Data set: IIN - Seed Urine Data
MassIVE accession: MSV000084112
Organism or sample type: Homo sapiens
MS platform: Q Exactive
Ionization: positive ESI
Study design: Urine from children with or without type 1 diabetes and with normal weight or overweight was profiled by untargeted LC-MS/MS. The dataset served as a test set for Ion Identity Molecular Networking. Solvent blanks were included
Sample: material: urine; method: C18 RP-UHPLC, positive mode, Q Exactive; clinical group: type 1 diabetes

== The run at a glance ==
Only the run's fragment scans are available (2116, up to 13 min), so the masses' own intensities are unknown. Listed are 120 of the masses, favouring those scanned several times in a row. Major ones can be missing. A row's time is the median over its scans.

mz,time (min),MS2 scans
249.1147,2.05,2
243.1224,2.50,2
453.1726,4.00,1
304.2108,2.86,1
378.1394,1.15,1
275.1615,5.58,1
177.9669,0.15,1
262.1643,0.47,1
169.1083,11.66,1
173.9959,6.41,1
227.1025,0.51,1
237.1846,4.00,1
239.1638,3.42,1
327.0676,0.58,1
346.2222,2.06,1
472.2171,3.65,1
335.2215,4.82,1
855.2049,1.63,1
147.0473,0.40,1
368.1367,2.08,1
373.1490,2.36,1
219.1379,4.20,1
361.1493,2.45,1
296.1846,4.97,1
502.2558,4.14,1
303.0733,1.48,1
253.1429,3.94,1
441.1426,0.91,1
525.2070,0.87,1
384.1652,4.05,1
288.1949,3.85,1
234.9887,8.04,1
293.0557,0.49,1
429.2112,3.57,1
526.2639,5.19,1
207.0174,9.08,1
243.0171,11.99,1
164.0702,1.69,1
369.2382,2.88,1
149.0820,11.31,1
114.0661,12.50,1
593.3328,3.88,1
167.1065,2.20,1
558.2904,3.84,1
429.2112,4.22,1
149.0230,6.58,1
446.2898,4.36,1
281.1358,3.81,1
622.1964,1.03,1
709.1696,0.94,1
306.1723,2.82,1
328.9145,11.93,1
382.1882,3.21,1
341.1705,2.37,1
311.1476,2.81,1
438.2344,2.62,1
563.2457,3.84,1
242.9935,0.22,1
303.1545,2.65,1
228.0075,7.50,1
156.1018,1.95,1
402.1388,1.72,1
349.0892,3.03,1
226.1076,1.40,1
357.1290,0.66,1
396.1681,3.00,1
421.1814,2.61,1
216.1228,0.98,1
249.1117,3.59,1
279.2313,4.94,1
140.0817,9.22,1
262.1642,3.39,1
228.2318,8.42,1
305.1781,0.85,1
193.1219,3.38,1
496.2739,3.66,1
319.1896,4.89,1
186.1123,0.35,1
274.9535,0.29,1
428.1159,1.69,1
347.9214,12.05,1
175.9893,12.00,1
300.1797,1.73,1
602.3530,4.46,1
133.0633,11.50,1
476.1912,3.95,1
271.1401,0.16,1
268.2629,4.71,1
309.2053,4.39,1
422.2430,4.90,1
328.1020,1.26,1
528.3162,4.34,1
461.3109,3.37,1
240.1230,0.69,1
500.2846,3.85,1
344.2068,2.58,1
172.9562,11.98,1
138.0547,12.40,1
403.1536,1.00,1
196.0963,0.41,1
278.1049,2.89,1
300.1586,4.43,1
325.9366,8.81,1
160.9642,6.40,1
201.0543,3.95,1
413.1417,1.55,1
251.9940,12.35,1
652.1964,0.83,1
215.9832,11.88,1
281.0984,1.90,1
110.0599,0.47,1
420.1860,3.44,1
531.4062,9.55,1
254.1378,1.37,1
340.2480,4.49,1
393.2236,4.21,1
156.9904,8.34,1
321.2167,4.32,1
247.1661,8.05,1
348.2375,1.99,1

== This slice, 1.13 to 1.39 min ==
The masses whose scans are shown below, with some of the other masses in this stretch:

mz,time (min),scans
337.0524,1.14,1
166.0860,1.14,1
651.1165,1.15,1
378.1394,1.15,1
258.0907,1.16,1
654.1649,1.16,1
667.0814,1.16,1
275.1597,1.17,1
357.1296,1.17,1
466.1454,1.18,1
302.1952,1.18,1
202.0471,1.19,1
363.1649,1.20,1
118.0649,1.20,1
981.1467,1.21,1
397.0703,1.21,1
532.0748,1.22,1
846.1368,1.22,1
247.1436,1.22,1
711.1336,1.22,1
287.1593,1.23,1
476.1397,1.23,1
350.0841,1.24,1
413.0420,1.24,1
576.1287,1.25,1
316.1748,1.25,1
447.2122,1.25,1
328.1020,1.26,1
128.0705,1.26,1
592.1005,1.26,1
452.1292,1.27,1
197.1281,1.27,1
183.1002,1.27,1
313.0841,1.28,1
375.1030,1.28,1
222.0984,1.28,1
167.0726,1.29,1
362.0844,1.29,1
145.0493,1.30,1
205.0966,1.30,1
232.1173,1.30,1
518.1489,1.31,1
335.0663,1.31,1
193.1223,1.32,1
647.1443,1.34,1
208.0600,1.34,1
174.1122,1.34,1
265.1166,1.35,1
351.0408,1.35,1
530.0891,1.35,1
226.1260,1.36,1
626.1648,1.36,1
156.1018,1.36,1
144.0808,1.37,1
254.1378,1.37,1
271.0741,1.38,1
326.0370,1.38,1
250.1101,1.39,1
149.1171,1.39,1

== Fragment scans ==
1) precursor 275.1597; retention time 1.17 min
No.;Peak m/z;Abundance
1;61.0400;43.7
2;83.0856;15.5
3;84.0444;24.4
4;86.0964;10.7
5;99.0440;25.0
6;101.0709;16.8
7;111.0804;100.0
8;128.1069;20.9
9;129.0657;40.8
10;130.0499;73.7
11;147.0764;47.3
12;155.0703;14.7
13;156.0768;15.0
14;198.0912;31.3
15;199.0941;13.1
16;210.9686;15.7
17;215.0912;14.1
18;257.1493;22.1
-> Likely formula C12H22N2O5 ([M+H]+, ion C12H23N2O5+). Estimated probability 0.96.
Structure candidates for C12H22N2O5 [M+H]+, most likely first: N(2)-(3-hydroxy-3-methylhexanoyl)-glutamine, CCCC(C)(O)CC(=O)NC(CCC(N)=O)C(=O)O 6% | 5-amino-2-(3-hydroxyheptanoylamino)-5-oxopentanoic acid, CCCCC(O)CC(=O)NC(CCC(N)=O)C(=O)O (in silico) 4% | something else 90%

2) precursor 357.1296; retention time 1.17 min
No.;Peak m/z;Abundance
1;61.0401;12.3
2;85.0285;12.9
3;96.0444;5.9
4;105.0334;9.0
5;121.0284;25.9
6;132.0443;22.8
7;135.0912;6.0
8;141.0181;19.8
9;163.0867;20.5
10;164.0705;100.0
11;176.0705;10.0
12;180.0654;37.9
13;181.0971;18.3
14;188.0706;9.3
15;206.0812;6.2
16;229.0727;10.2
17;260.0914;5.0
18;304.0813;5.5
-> Likely formula C15H17NO8 ([M+NH4]+, ion C15H21N2O8+). Estimated probability 0.94.
Structure candidates for C15H17NO8 [M+NH4]+, most likely first: 6-Hydroxy-5-methoxyindole glucuronide, COc1cc2cc[nH]c2cc1OC1OC(C(=O)O)C(O)C(O)C1O 10% | 5-Hydroxy-6-methoxyindole glucuronide, COc1cc2[nH]ccc2cc1OC1OC(C(=O)O)C(O)C(O)C1O 4% | something else 86%

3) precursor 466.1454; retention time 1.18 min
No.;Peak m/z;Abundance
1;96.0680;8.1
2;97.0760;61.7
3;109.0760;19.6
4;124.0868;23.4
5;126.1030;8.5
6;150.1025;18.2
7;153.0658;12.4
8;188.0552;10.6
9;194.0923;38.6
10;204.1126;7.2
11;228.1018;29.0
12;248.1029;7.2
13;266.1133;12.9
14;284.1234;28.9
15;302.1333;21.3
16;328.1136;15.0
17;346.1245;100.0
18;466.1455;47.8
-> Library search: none. Ranked ion formulas (unconfirmed): C20H24N3O10+, score 0.80. Top candidate: [M+H]+ of C20H23N3O10. By mass alone: 153.0658 C7H9N2O2+, 150.1025 C8H12N3+, 124.0868 C6H10N3+, 109.0760 C6H9N2+, 97.0760 C5H9N2+.

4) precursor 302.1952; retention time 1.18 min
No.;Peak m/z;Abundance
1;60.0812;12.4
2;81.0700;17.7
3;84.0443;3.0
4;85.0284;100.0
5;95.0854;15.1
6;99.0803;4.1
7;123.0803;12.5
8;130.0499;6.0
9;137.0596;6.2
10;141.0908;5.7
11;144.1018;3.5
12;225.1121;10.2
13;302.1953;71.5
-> Assigned ions: 95.0854 C7H11+, 85.0284 C4H5O2+, 81.0700 C6H9+. acylcarnitine; CAR 8:1;O; C15H27NO5; [M+H]+.

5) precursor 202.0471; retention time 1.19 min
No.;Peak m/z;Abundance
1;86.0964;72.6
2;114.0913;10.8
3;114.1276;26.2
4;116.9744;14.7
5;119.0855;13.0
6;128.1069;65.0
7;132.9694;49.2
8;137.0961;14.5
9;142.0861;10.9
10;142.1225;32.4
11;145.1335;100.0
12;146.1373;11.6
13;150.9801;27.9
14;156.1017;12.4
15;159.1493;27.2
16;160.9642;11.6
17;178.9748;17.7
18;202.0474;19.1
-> Ion formula probably C9H9NNaO3+. Another ion of the same compound would help confirm this. Some main peaks are unassigned, so the spectrum may be mixed.

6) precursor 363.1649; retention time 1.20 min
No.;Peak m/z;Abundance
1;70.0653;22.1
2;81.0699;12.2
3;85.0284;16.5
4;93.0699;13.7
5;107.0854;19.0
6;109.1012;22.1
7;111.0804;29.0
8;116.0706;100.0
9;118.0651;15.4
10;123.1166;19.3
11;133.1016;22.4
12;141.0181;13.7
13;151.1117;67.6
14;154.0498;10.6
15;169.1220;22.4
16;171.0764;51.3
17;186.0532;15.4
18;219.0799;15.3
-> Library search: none. No formula scored well. By mass alone: 171.0764 C7H11N2O3+, 151.1117 C10H15O+, 133.1016 C10H13+, 116.0706 C5H10NO2+, 111.0804 C7H11O+.

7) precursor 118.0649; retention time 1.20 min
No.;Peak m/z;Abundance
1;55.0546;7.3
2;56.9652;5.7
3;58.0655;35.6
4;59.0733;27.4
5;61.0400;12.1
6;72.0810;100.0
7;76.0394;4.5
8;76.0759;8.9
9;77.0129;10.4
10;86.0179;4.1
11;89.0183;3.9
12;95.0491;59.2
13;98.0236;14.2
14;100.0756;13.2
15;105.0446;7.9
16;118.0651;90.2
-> Ion formula probably C8H8N+.

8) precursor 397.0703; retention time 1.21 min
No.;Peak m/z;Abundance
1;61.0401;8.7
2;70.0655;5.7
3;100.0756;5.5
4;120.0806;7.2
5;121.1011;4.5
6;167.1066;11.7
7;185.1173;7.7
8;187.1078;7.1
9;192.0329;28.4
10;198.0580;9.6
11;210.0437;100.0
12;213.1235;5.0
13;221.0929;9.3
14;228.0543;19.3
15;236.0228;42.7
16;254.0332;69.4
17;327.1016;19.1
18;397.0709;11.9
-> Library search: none. Ranked ion formulas (unconfirmed): C16H17N2O8S+, score 0.26. By mass alone: 120.0806 C8H10N+, 100.0756 C5H10NO+, 70.0655 C4H8N+.

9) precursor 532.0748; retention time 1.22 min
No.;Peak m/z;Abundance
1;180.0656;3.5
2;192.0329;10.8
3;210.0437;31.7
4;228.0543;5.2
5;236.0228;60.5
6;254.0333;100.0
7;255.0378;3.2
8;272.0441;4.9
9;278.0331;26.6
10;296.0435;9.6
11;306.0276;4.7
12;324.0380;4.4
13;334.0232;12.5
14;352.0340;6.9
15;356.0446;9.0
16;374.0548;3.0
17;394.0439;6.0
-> Peaks explained: 254.0333 C7H12NO7S+, 236.0228 C7H10NO6S+, 210.0437 C6H12NO5S+. The ion is best explained as C20H22NO14S+.

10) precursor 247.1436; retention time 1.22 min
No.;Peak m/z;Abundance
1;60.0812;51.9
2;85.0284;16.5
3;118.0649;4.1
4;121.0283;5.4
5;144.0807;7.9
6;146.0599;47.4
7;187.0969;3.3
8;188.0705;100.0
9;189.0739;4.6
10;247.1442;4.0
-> [M+H]+, C14H18N2O2, C[N+](C)(C)C(Cc1c[nH]c2ccccc12)C(=O)[O-], Hypaphorine [level 2]

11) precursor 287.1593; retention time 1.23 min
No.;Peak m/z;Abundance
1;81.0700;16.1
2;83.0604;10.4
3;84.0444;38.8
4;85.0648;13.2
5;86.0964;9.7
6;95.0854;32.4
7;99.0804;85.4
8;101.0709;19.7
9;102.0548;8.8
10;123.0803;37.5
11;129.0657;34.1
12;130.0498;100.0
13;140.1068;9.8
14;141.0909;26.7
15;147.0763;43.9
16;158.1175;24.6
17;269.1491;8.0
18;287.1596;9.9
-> Likely formula C13H22N2O5 ([M+H]+, ion C13H23N2O5+). Estimated probability 0.82.

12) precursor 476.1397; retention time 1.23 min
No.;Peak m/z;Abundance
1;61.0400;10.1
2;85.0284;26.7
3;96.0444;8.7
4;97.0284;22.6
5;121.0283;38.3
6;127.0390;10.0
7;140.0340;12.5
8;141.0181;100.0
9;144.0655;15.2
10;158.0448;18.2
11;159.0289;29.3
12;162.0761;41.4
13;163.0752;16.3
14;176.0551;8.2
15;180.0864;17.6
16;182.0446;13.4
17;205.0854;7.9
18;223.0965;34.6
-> Likely formula C19H25NO13 ([M+H]+, ion C19H26NO13+). Estimated probability 0.71.

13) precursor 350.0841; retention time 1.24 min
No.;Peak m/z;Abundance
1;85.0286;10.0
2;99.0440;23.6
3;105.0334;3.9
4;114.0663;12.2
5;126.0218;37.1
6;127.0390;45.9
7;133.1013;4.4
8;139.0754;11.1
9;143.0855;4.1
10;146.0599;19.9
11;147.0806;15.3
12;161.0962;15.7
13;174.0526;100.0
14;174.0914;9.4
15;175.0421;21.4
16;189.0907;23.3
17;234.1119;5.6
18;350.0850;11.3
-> Tentatively Acetaminophen glucuronide, CC(=O)Nc1ccc(OC2OC(C(=O)O)C(O)C(O)C2O)cc1 or a related isomer (C14H17NO8, [M+Na]+). Estimated probability 0.54.

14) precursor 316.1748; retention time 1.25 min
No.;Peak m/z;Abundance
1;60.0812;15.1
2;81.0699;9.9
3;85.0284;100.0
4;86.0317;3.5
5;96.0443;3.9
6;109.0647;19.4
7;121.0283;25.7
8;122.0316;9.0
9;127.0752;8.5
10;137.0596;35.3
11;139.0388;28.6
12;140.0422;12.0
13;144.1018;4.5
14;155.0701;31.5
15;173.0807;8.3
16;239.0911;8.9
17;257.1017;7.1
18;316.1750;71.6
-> [M+H]+ of CAR 8:2;O2, C15H25NO6 (rule-based lipid annotation). Only the carbons, unsaturation and extra oxygens of the chain are known.

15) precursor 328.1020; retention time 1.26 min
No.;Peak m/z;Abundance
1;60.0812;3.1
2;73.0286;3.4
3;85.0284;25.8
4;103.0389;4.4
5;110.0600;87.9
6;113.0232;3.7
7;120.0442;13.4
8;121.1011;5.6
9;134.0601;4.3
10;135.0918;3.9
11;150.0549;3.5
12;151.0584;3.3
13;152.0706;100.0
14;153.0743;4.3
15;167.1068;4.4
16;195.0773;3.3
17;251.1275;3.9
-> Comes out with scan 13, and the two masses fit one molecule, C14H17NO8, as [M+Na]+ there and [M+H]+ here. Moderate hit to Acetaminophen glucuronide, CC(=O)Nc1ccc(OC2OC(C(=O)O)C(O)C(O)C2O)cc1; C14H17NO8 as [M+H]+. The formula is firmer than the structure.

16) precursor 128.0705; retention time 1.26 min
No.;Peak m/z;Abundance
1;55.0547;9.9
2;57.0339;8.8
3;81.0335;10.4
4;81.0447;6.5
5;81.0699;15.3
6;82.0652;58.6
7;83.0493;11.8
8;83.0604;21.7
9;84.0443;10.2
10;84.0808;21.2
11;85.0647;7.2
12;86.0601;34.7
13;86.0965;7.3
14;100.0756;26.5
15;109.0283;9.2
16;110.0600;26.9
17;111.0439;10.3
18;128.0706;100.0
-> The ion is C6H10NO2+. Estimated probability 0.99.

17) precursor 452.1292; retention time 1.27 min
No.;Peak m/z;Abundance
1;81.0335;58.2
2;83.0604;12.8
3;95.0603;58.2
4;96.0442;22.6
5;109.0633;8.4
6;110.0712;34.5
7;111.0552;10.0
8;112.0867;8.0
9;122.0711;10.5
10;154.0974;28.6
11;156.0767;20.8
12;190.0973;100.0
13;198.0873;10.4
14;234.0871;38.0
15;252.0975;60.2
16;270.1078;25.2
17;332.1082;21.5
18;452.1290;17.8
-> Fragments: 252.0975 C11H14N3O4+, 190.0973 C10H12N3O+, 95.0603 C5H7N2+. Ion formula probably C19H22N3O10+. Estimated probability 0.61.

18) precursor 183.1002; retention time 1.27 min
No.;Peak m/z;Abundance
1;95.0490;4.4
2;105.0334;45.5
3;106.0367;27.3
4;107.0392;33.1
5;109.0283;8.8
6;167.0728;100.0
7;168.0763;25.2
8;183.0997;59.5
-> Ion formula probably C10H15O3+. May be an in-source fragment.

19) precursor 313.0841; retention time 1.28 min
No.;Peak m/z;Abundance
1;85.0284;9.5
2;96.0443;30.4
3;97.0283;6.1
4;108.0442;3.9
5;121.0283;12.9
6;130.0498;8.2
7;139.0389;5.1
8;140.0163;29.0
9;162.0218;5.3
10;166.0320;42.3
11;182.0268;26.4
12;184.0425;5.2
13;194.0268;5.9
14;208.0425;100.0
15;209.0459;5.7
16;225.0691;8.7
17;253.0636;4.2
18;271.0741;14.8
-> [M+H]+ of C13H16N2O5S, probably Acetaminophen mercapturate, CC(=O)Nc1ccc(O)c(SCC(NC(C)=O)C(=O)O)c1. Estimated probability 0.73.
Structure candidates for C13H16N2O5S [M+H]+, most likely first: Acetaminophen mercapturate, CC(=O)Nc1ccc(O)c(SCC(NC(C)=O)C(=O)O)c1 73% | something else 27%

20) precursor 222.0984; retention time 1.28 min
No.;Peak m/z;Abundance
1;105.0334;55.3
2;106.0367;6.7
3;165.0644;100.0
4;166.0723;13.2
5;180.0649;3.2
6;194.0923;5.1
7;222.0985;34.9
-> The ion is C9H12N5O2+. Estimated probability 0.93.

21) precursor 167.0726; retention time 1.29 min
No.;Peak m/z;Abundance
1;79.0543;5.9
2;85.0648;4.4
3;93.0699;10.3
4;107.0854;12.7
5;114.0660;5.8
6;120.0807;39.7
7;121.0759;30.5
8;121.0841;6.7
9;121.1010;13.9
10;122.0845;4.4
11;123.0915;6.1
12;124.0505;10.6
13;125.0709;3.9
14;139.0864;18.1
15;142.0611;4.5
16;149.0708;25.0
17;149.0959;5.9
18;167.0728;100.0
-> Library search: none. No formula scored well.

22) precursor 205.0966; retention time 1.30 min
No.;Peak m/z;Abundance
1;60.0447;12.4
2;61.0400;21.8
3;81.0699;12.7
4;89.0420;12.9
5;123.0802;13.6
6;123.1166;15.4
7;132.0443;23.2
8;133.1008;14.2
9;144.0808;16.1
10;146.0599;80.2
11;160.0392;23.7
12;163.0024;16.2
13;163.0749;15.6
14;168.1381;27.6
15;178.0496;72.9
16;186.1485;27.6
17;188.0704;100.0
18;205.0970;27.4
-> Fragments: 188.0704 C11H10NO2+, 160.0392 C9H6NO2+, 146.0599 C9H8NO+. The ion is C11H13N2O2+. Estimated probability 1.00.
Structure candidates for C11H12N2O2 [M+H]+, most likely first: Tryptophan, NC(Cc1c[nH]c2ccccc12)C(=O)O 26% | something else 74%

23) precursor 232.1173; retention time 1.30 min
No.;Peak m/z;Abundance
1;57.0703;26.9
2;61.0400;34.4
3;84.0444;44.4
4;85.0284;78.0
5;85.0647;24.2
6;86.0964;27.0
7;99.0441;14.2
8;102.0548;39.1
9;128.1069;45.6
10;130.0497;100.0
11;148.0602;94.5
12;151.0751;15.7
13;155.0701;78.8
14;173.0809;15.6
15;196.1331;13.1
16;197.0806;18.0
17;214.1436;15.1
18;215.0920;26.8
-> Likely formula C10H17NO5 ([M+H]+, ion C10H18NO5+). Estimated probability 0.97.
Structure candidates for C10H17NO5 [M+H]+, most likely first: CC(C)CC(=O)NC(CCC(=O)O)C(=O)O 11% | something else 89%

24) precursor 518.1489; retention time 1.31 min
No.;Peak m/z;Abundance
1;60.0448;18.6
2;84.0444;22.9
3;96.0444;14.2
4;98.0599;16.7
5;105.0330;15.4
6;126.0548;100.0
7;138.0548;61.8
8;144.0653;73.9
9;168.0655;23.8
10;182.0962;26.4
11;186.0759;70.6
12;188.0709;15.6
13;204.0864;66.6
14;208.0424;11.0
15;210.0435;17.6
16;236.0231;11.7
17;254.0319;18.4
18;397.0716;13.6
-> The ion is C21H28NO14+. Estimated probability 0.93. Likely class: Organooxygen compounds.

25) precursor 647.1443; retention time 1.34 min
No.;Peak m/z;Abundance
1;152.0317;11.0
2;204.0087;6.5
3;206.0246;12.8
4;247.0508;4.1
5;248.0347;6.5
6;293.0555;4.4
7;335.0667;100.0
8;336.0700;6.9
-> Appears at about the same time as scan 19, and the two masses fit one molecule, C13H16N2O5S, as [M+H]+ there and [2M+Na]+ here. [2M+Na]+ of C13H16N2O5S; best candidate, uncertain: Acetaminophen mercapturate, CC(=O)Nc1ccc(O)c(SCC(NC(C)=O)C(=O)O)c1. Another ion of the same compound would help confirm this. Estimated probability 0.69.

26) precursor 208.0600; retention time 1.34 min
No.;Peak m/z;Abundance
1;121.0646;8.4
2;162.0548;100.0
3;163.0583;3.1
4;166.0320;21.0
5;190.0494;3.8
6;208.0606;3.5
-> Likely formula C10H9NO4 ([M+H]+, ion C10H10NO4+). Estimated probability 0.94.

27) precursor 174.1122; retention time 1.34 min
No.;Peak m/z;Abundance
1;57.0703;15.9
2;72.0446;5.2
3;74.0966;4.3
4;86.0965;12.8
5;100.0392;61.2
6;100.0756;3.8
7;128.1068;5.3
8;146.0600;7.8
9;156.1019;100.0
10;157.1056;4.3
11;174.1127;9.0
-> Likely formula C8H15NO3 ([M+H]+, ion C8H16NO3+). Estimated probability 0.99.
Structure candidates for C8H15NO3 [M+H]+, most likely first: 4-(butylamino)-4-oxobutanoic acid, CCCCNC(=O)CCC(=O)O 10% | something else 90%

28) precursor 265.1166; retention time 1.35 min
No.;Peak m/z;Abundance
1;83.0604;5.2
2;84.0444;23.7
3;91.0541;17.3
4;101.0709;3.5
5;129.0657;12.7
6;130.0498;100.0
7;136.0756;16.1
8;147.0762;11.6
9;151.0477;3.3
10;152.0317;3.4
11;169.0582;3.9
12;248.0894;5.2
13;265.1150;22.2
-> Phenylacetylglutamine, C13H16N2O4, [M+H]+, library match (level 2). SMILES NC(=O)CCC(NC(=O)Cc1ccccc1)C(=O)O

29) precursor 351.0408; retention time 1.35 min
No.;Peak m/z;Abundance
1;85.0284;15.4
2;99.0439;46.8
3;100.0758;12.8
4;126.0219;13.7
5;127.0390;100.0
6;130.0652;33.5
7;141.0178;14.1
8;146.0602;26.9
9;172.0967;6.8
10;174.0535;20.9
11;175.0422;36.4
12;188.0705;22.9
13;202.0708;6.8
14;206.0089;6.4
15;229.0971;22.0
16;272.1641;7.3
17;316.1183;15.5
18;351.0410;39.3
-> Comes out with scan 19, and the two masses fit one molecule, C13H16N2O5S, as [M+H]+ there and [M+K]+ here. Without that clue: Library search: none. No formula scored well. By mass alone: 130.0652 C9H8N+, 127.0390 C6H7O3+, 100.0758 C5H10NO+, 99.0439 C5H7O2+, 85.0284 C4H5O2+. Possible markers: 130.0652 (indole methylene).

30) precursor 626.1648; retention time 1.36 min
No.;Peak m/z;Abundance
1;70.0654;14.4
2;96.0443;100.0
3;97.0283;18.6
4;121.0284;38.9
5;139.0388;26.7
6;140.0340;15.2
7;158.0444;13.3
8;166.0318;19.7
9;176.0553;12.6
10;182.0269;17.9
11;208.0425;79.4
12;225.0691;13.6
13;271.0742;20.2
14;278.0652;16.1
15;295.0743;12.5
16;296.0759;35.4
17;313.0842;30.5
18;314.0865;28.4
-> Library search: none. No formula scored well. By mass alone: 140.0340 C6H6NO3+, 97.0283 C5H5O2+, 96.0443 C5H6NO+, 70.0654 C4H8N+.

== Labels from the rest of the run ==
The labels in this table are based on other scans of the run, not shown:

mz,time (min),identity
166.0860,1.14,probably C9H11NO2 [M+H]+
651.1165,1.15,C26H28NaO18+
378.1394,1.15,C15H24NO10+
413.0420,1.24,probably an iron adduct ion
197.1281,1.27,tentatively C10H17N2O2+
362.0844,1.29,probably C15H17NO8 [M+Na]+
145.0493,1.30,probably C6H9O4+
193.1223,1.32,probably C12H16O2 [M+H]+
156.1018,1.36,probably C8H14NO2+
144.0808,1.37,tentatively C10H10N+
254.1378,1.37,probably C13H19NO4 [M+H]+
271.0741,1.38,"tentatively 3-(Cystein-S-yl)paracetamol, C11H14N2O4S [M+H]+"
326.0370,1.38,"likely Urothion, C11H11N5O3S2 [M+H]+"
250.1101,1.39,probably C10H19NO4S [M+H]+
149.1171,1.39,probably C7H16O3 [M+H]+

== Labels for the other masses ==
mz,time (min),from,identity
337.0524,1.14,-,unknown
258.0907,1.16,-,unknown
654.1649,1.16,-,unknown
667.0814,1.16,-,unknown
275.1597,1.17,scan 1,probably C12H22N2O5 [M+H]+
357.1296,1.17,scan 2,probably C15H17NO8 [M+NH4]+
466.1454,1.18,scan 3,unknown
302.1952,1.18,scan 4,"CAR 8:1;O, C15H27NO5 [M+H]+"
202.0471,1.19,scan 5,tentatively C9H9NNaO3+ (the spectrum may be mixed)
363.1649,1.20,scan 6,unknown
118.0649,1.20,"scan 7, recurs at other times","tentatively C8H8N+ (perhaps background, or a peak's tail)"
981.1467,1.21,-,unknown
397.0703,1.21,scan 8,unknown
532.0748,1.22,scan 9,C20H22NO14S+
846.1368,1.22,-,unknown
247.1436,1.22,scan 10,"putatively Hypaphorine, C14H18N2O2 [M+H]+"
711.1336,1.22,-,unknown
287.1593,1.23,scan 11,probably C13H22N2O5 [M+H]+
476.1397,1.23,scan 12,probably C19H25NO13 [M+H]+
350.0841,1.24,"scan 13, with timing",probably [M+Na]+ of the molecule that gives 328.1020 (tentatively Acetaminophen glucuronide or an isomer)
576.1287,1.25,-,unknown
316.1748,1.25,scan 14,"CAR 8:2;O2, C15H25NO6 [M+H]+"
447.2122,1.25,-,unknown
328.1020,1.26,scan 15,"tentatively Acetaminophen glucuronide or an isomer, C14H17NO8 [M+H]+"
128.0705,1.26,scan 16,C6H10NO2+
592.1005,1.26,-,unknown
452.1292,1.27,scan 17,tentatively C19H22N3O10+
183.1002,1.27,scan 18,tentatively C10H15O3+
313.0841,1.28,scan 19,"likely Acetaminophen mercapturate, C13H16N2O5S [M+H]+"
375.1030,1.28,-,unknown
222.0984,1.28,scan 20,C9H12N5O2+
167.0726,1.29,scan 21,unknown
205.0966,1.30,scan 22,C11H13N2O2+
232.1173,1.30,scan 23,probably C10H17NO5 [M+H]+
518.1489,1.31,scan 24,C21H28NO14+
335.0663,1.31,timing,probably [M+Na]+ of the molecule that gives 313.0841 (likely Acetaminophen mercapturate)
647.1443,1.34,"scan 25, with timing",probably [2M+Na]+ of the molecule that gives 313.0841 (likely Acetaminophen mercapturate)
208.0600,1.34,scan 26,probably C10H9NO4 [M+H]+
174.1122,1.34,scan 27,probably C8H15NO3 [M+H]+
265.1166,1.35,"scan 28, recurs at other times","putatively Phenylacetylglutamine, C13H16N2O4 [M+H]+ (perhaps background, or a peak's tail)"
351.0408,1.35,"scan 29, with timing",probably [M+K]+ of the molecule that gives 313.0841 (likely Acetaminophen mercapturate)
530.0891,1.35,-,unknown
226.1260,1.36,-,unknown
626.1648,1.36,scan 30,unknown

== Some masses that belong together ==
- At 1.26 min, 2 masses probably come from one molecule, tentatively Acetaminophen glucuronide or an isomer (C14H17NO8): 328.1020 [M+H]+ and 350.0841 [M+Na]+.
- At 1.28 min, 4 masses probably come from one molecule, likely Acetaminophen mercapturate (C13H16N2O5S): 313.0841 [M+H]+, 335.0663 [M+Na]+, 351.0408 [M+K]+ and 647.1443 [2M+Na]+.